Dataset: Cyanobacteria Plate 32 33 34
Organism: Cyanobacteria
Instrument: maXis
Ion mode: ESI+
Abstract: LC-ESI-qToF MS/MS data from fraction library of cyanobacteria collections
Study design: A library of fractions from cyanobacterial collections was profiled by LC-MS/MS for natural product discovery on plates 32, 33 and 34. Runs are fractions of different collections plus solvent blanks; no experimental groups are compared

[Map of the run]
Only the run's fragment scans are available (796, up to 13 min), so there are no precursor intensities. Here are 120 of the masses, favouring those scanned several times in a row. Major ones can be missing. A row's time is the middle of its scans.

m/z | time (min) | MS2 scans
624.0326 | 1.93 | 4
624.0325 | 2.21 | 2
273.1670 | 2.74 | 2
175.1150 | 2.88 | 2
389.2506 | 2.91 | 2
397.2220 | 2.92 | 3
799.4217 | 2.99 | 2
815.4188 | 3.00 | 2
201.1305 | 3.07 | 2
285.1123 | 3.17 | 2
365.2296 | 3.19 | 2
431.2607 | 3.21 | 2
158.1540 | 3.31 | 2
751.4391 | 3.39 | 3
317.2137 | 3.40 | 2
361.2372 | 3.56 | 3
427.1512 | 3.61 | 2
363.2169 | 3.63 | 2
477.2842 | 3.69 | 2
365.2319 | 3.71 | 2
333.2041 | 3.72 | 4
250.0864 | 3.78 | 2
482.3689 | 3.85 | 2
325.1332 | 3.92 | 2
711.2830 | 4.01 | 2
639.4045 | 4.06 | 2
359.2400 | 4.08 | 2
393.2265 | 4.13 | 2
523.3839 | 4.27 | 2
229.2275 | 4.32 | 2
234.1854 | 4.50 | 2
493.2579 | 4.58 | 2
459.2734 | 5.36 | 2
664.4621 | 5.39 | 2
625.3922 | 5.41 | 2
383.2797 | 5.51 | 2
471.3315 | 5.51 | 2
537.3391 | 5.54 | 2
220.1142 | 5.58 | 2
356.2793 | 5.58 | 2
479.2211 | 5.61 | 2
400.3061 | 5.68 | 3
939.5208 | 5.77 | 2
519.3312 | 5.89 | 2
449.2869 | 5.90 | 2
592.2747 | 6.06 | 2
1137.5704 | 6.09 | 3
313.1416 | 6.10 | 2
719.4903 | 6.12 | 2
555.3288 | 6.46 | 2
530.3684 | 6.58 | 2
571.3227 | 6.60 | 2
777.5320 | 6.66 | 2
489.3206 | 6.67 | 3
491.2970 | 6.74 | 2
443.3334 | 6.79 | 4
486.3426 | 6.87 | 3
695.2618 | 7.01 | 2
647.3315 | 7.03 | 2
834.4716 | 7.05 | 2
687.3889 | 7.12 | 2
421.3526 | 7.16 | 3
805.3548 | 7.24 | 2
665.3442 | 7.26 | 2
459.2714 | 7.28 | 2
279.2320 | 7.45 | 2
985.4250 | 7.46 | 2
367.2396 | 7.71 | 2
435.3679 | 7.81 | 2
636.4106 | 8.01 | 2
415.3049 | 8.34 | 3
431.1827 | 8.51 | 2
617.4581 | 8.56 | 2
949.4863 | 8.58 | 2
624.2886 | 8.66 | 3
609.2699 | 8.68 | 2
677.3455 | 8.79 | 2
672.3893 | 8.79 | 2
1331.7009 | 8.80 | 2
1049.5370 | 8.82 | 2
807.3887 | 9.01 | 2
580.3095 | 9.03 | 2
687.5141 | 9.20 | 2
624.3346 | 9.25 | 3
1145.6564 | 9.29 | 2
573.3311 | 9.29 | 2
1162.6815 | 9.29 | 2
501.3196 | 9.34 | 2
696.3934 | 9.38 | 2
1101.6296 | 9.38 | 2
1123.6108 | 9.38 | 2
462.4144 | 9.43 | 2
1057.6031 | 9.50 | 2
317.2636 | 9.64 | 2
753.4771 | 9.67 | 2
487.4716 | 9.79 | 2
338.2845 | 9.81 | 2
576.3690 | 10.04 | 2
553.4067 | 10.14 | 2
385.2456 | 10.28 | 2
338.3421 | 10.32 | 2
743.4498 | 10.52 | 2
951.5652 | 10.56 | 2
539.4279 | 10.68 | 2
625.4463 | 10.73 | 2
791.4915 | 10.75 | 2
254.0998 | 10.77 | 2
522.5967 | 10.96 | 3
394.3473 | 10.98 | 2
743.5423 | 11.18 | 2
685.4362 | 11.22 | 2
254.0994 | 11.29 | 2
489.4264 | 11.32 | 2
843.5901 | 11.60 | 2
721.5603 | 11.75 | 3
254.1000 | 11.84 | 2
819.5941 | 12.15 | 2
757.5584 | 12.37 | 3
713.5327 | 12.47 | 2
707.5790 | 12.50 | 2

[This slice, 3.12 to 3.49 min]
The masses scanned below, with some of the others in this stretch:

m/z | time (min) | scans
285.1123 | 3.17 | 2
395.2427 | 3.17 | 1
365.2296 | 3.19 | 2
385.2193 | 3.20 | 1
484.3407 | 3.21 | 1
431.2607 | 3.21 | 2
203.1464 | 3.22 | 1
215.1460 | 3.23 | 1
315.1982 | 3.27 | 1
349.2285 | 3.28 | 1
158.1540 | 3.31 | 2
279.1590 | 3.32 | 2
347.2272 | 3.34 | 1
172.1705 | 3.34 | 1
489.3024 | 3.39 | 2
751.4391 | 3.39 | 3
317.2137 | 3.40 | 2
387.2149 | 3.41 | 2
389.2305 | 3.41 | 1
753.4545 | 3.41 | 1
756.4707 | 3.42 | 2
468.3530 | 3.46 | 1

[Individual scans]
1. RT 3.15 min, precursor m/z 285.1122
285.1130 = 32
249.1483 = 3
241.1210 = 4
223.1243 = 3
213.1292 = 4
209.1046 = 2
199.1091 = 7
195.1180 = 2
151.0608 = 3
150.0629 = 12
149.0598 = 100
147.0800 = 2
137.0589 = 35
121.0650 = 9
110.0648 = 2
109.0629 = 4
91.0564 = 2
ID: The ion is C17H17O4+.
Peak assignments:
285.1130 C17H17O4+ precursor
241.1210 C16H17O2+ loss of CO2
149.0598 C9H9O2+ loss of C8H8O2
137.0589 C8H9O2+ loss of C9H8O2
121.0650 C8H9O+ loss of C9H8O3

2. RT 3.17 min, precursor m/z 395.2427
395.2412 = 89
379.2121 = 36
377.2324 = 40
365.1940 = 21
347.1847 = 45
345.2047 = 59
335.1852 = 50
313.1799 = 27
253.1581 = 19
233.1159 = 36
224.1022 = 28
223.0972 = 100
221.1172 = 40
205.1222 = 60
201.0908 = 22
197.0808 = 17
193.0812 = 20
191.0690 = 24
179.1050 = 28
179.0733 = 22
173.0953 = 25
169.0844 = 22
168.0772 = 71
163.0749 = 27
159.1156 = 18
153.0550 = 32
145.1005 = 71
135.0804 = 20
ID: Ion formula probably C22H35O6+.
Peak assignments:
395.2412 C22H35O6+ precursor
379.2121 C21H31O6+ loss of CH4
377.2324 C22H33O5+ loss of H2O
365.1940 C20H29O6+ loss of C2H6
347.1847 C20H27O5+
345.2047 C21H29O4+
335.1852 C19H27O5+ loss of C3H8O
313.1799 C20H25O3+
233.1159 C14H17O3+ loss of C8H18O3
223.0972 C12H15O4+ loss of C10H20O2
221.1172 C13H17O3+ loss of C9H18O3
205.1222 C13H17O2+ loss of C9H18O4
201.0908 C13H13O2+
197.0808 C10H13O4+ loss of C12H22O2
191.0690 C11H11O3+
173.0953 C12H13O+
168.0772 C9H12O3+•
163.0749 C10H11O2+
153.0550 C8H9O3+
145.1005 C11H13+
135.0804 C9H11O+

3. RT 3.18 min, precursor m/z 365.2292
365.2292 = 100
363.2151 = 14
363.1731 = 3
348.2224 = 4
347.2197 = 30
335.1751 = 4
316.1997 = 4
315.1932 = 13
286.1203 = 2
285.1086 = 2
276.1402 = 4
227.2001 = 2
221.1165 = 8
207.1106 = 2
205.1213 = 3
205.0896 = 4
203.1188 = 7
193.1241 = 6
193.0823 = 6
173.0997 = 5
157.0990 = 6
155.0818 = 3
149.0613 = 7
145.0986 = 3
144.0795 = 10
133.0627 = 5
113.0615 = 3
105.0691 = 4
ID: Ion formula probably C19H34NaO5+. Another ion of the same compound would help confirm this.

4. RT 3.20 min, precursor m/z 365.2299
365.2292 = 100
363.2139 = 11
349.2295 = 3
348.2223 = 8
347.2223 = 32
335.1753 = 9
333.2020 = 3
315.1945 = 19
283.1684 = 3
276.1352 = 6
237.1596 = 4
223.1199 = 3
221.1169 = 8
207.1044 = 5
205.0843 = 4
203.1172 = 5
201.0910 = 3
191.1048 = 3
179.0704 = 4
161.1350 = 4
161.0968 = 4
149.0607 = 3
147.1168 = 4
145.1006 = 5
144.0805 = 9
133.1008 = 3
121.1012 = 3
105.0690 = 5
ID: Low-mass fragments fit 147.1168 C11H15+, 145.1006 C11H13+, 144.0805 C10H10N+, 133.1008 C10H13+, 121.1012 C9H13+. Formula: undetermined. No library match.

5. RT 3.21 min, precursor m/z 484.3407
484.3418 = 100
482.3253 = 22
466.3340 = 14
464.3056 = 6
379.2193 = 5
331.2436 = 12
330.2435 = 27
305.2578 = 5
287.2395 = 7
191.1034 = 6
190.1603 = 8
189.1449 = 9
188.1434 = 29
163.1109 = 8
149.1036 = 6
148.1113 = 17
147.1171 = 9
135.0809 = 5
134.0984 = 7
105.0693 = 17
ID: Low-mass fragments fit 148.1113 C10H14N+, 147.1171 C11H15+, 135.0809 C9H11O+, 105.0693 C8H9+. Formula: undetermined. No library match.

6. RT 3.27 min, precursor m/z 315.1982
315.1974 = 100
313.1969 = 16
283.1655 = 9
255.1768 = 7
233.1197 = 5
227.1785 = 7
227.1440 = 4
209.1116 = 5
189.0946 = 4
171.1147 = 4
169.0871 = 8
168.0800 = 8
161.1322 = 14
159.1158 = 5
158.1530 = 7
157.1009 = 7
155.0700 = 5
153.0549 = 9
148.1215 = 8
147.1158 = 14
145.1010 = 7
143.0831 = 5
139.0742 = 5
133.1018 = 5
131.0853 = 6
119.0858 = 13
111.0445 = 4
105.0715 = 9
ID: The ion is C20H27O3+. Possibly formed in the source.

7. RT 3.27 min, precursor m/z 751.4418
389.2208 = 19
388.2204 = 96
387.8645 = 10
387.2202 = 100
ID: Ion formula probably C42H64NaO10+.
Peak assignments:
387.2202 C16H35O10+

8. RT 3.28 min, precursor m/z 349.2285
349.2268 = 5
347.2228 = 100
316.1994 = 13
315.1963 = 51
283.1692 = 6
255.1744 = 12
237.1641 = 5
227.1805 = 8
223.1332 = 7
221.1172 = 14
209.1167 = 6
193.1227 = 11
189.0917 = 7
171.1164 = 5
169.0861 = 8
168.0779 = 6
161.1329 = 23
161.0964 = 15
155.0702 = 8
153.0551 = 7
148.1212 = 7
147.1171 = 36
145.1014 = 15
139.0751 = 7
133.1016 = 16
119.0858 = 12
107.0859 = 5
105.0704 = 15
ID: Low-mass fragments fit 161.1329 C12H17+, 147.1171 C11H15+, 145.1014 C11H13+, 133.1016 C10H13+, 119.0858 C9H11+, 107.0859 C8H11+, 105.0704 C8H9+. Formula: undetermined. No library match.

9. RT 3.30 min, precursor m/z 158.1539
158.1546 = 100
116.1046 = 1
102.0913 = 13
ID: Likely formula C9H19NO ([M+H]+, ion C9H20NO+). A better scan would help confirm this.
Chance of each structure for C9H19NO [M+H]+:
N-(2-methylpropyl)pentanamide, CCCCC(=O)NCC(C)C, p=5%
N,N-dibutylformamide, CCCCN(C=O)CCCC, p=3%
3-methyl-N-(2-methylpropyl)butanamide, CC(C)CNC(=O)CC(C)C, p=3%
something else, p=89%
Peak assignments:
158.1546 C9H20NO+ precursor
102.0913 C5H12NO+ loss of C4H8

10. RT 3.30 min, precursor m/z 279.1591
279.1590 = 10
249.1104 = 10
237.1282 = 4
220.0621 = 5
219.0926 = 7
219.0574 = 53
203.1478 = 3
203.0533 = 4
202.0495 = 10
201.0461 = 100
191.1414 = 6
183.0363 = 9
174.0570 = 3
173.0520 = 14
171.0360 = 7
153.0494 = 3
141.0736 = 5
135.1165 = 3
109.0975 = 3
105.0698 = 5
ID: Likely formula C16H22O4 ([M+H]+, ion C16H23O4+). Some main peaks are unassigned, so the spectrum may be mixed.

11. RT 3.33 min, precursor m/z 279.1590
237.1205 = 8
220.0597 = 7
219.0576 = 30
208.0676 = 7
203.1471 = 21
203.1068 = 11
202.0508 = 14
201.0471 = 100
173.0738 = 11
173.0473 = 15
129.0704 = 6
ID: The ion is C16H23O4+. A better scan would help confirm this. Some main peaks are unassigned, so the spectrum may be mixed.

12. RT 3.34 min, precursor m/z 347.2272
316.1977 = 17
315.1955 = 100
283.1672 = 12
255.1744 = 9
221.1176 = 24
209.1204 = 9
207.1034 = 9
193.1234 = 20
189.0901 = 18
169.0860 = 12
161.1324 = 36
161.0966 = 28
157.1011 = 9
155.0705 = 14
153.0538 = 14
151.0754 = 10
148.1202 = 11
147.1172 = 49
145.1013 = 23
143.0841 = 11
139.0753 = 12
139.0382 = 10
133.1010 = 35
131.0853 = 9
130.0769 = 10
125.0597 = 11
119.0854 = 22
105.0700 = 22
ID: Low-mass fragments fit 147.1172 C11H15+, 145.1013 C11H13+, 133.1010 C10H13+, 131.0853 C10H11+, 119.0854 C9H11+, 105.0700 C8H9+. Formula: undetermined. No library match.

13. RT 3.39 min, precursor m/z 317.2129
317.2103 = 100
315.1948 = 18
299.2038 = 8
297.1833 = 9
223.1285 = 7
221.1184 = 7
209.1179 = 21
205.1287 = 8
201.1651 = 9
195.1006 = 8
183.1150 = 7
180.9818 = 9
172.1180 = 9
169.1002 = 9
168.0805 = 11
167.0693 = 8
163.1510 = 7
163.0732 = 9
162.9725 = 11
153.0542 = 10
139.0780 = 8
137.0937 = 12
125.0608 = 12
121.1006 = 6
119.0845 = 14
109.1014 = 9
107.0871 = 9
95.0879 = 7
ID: Ion formula probably C20H29O3+.

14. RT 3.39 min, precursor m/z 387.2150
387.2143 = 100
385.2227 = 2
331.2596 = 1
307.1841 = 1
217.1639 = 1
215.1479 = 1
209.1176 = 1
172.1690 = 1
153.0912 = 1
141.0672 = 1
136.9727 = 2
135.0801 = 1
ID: The ion is C21H32NaO5+. A better scan would help confirm this.

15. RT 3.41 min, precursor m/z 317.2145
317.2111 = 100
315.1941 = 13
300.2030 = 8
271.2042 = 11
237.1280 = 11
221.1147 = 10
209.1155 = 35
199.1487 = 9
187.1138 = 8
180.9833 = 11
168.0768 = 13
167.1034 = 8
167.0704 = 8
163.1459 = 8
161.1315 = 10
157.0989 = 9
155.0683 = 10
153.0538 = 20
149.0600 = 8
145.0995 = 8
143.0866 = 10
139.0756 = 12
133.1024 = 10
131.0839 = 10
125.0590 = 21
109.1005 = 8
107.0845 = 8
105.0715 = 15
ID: Low-mass fragments fit 109.1005 C8H13+. Formula: undetermined. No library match.

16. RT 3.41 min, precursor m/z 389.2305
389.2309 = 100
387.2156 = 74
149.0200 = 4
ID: Ion formula probably C21H34NaO5+.

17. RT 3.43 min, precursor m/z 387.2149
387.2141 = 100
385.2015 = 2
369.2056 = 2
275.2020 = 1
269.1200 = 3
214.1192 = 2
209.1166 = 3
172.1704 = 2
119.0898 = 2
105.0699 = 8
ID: Likely formula C21H32O5 ([M+Na]+, ion C21H32NaO5+). A better scan would help confirm this.
Chance of each structure for C21H32O5 [M+Na]+:
Tetrahydrocortisone, CC12CCC(O)CC1CCC1C2C(=O)CC2(C)C1CCC2(O)C(=O)CO, p=35%
something else, p=65%
Peak assignments:
387.2141 C21H32NaO5+ precursor
369.2056 C21H30NaO4+ loss of H2O
275.2020 C18H27O2+ loss of C3H5NaO3
209.1166 C12H17O3+ loss of C9H15NaO2
105.0699 C8H9+

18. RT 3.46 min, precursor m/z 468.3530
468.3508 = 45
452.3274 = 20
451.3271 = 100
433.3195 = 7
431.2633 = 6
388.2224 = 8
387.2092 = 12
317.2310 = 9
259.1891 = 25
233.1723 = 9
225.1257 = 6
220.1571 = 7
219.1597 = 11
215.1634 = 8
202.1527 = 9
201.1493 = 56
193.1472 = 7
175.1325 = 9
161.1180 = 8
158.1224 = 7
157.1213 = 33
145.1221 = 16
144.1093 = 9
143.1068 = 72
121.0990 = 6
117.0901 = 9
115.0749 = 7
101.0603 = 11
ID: Precursor loses NH3 to 451.3271. Formula candidates: C23H50NO8+, score 0.85. If right, neutral C23H46O8, [M+NH4]+. Assuming C23H50NO8+: assigned product ions: 451.3271 C23H47O8+, 219.1597 C11H23O4+, 215.1634 C12H23O3+, 201.1493 C11H21O3+, 175.1325 C9H19O3+, 161.1180 C8H17O3+, 157.1213 C9H17O2+, 145.1221 C8H17O2+, 143.1068 C8H15O2+, 117.0901 C6H13O2+, 115.0749 C6H11O2+, 101.0603 C5H9O2+. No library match.

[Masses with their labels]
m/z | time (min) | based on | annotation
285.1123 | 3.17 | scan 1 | C17H17O4+
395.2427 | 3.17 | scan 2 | tentatively C22H35O6+
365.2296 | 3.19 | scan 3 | tentatively C19H34NaO5+
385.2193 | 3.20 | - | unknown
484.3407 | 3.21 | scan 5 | unknown
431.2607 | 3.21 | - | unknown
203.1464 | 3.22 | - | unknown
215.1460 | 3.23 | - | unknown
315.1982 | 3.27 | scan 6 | probably C20H27O3+
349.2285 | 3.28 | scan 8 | unknown
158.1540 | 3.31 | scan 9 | probably C9H19NO [M+H]+
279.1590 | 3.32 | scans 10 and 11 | probably C16H22O4 [M+H]+ (the spectrum may be mixed)
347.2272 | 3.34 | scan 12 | unknown
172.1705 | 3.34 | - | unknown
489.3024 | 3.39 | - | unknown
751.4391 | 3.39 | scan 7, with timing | probably [2M+Na]+ of the molecule that gives 387.2149 (C21H32O5)
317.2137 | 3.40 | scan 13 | tentatively C20H29O3+
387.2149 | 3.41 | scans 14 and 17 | probably C21H32O5 [M+Na]+
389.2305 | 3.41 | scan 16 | tentatively C21H34NaO5+
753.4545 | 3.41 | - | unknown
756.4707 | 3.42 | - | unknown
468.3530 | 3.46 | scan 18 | unknown

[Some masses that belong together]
- At 3.41 min, 2 masses probably come from one molecule, C21H32O5: 387.2149 [M+Na]+ and 751.4391 [2M+Na]+.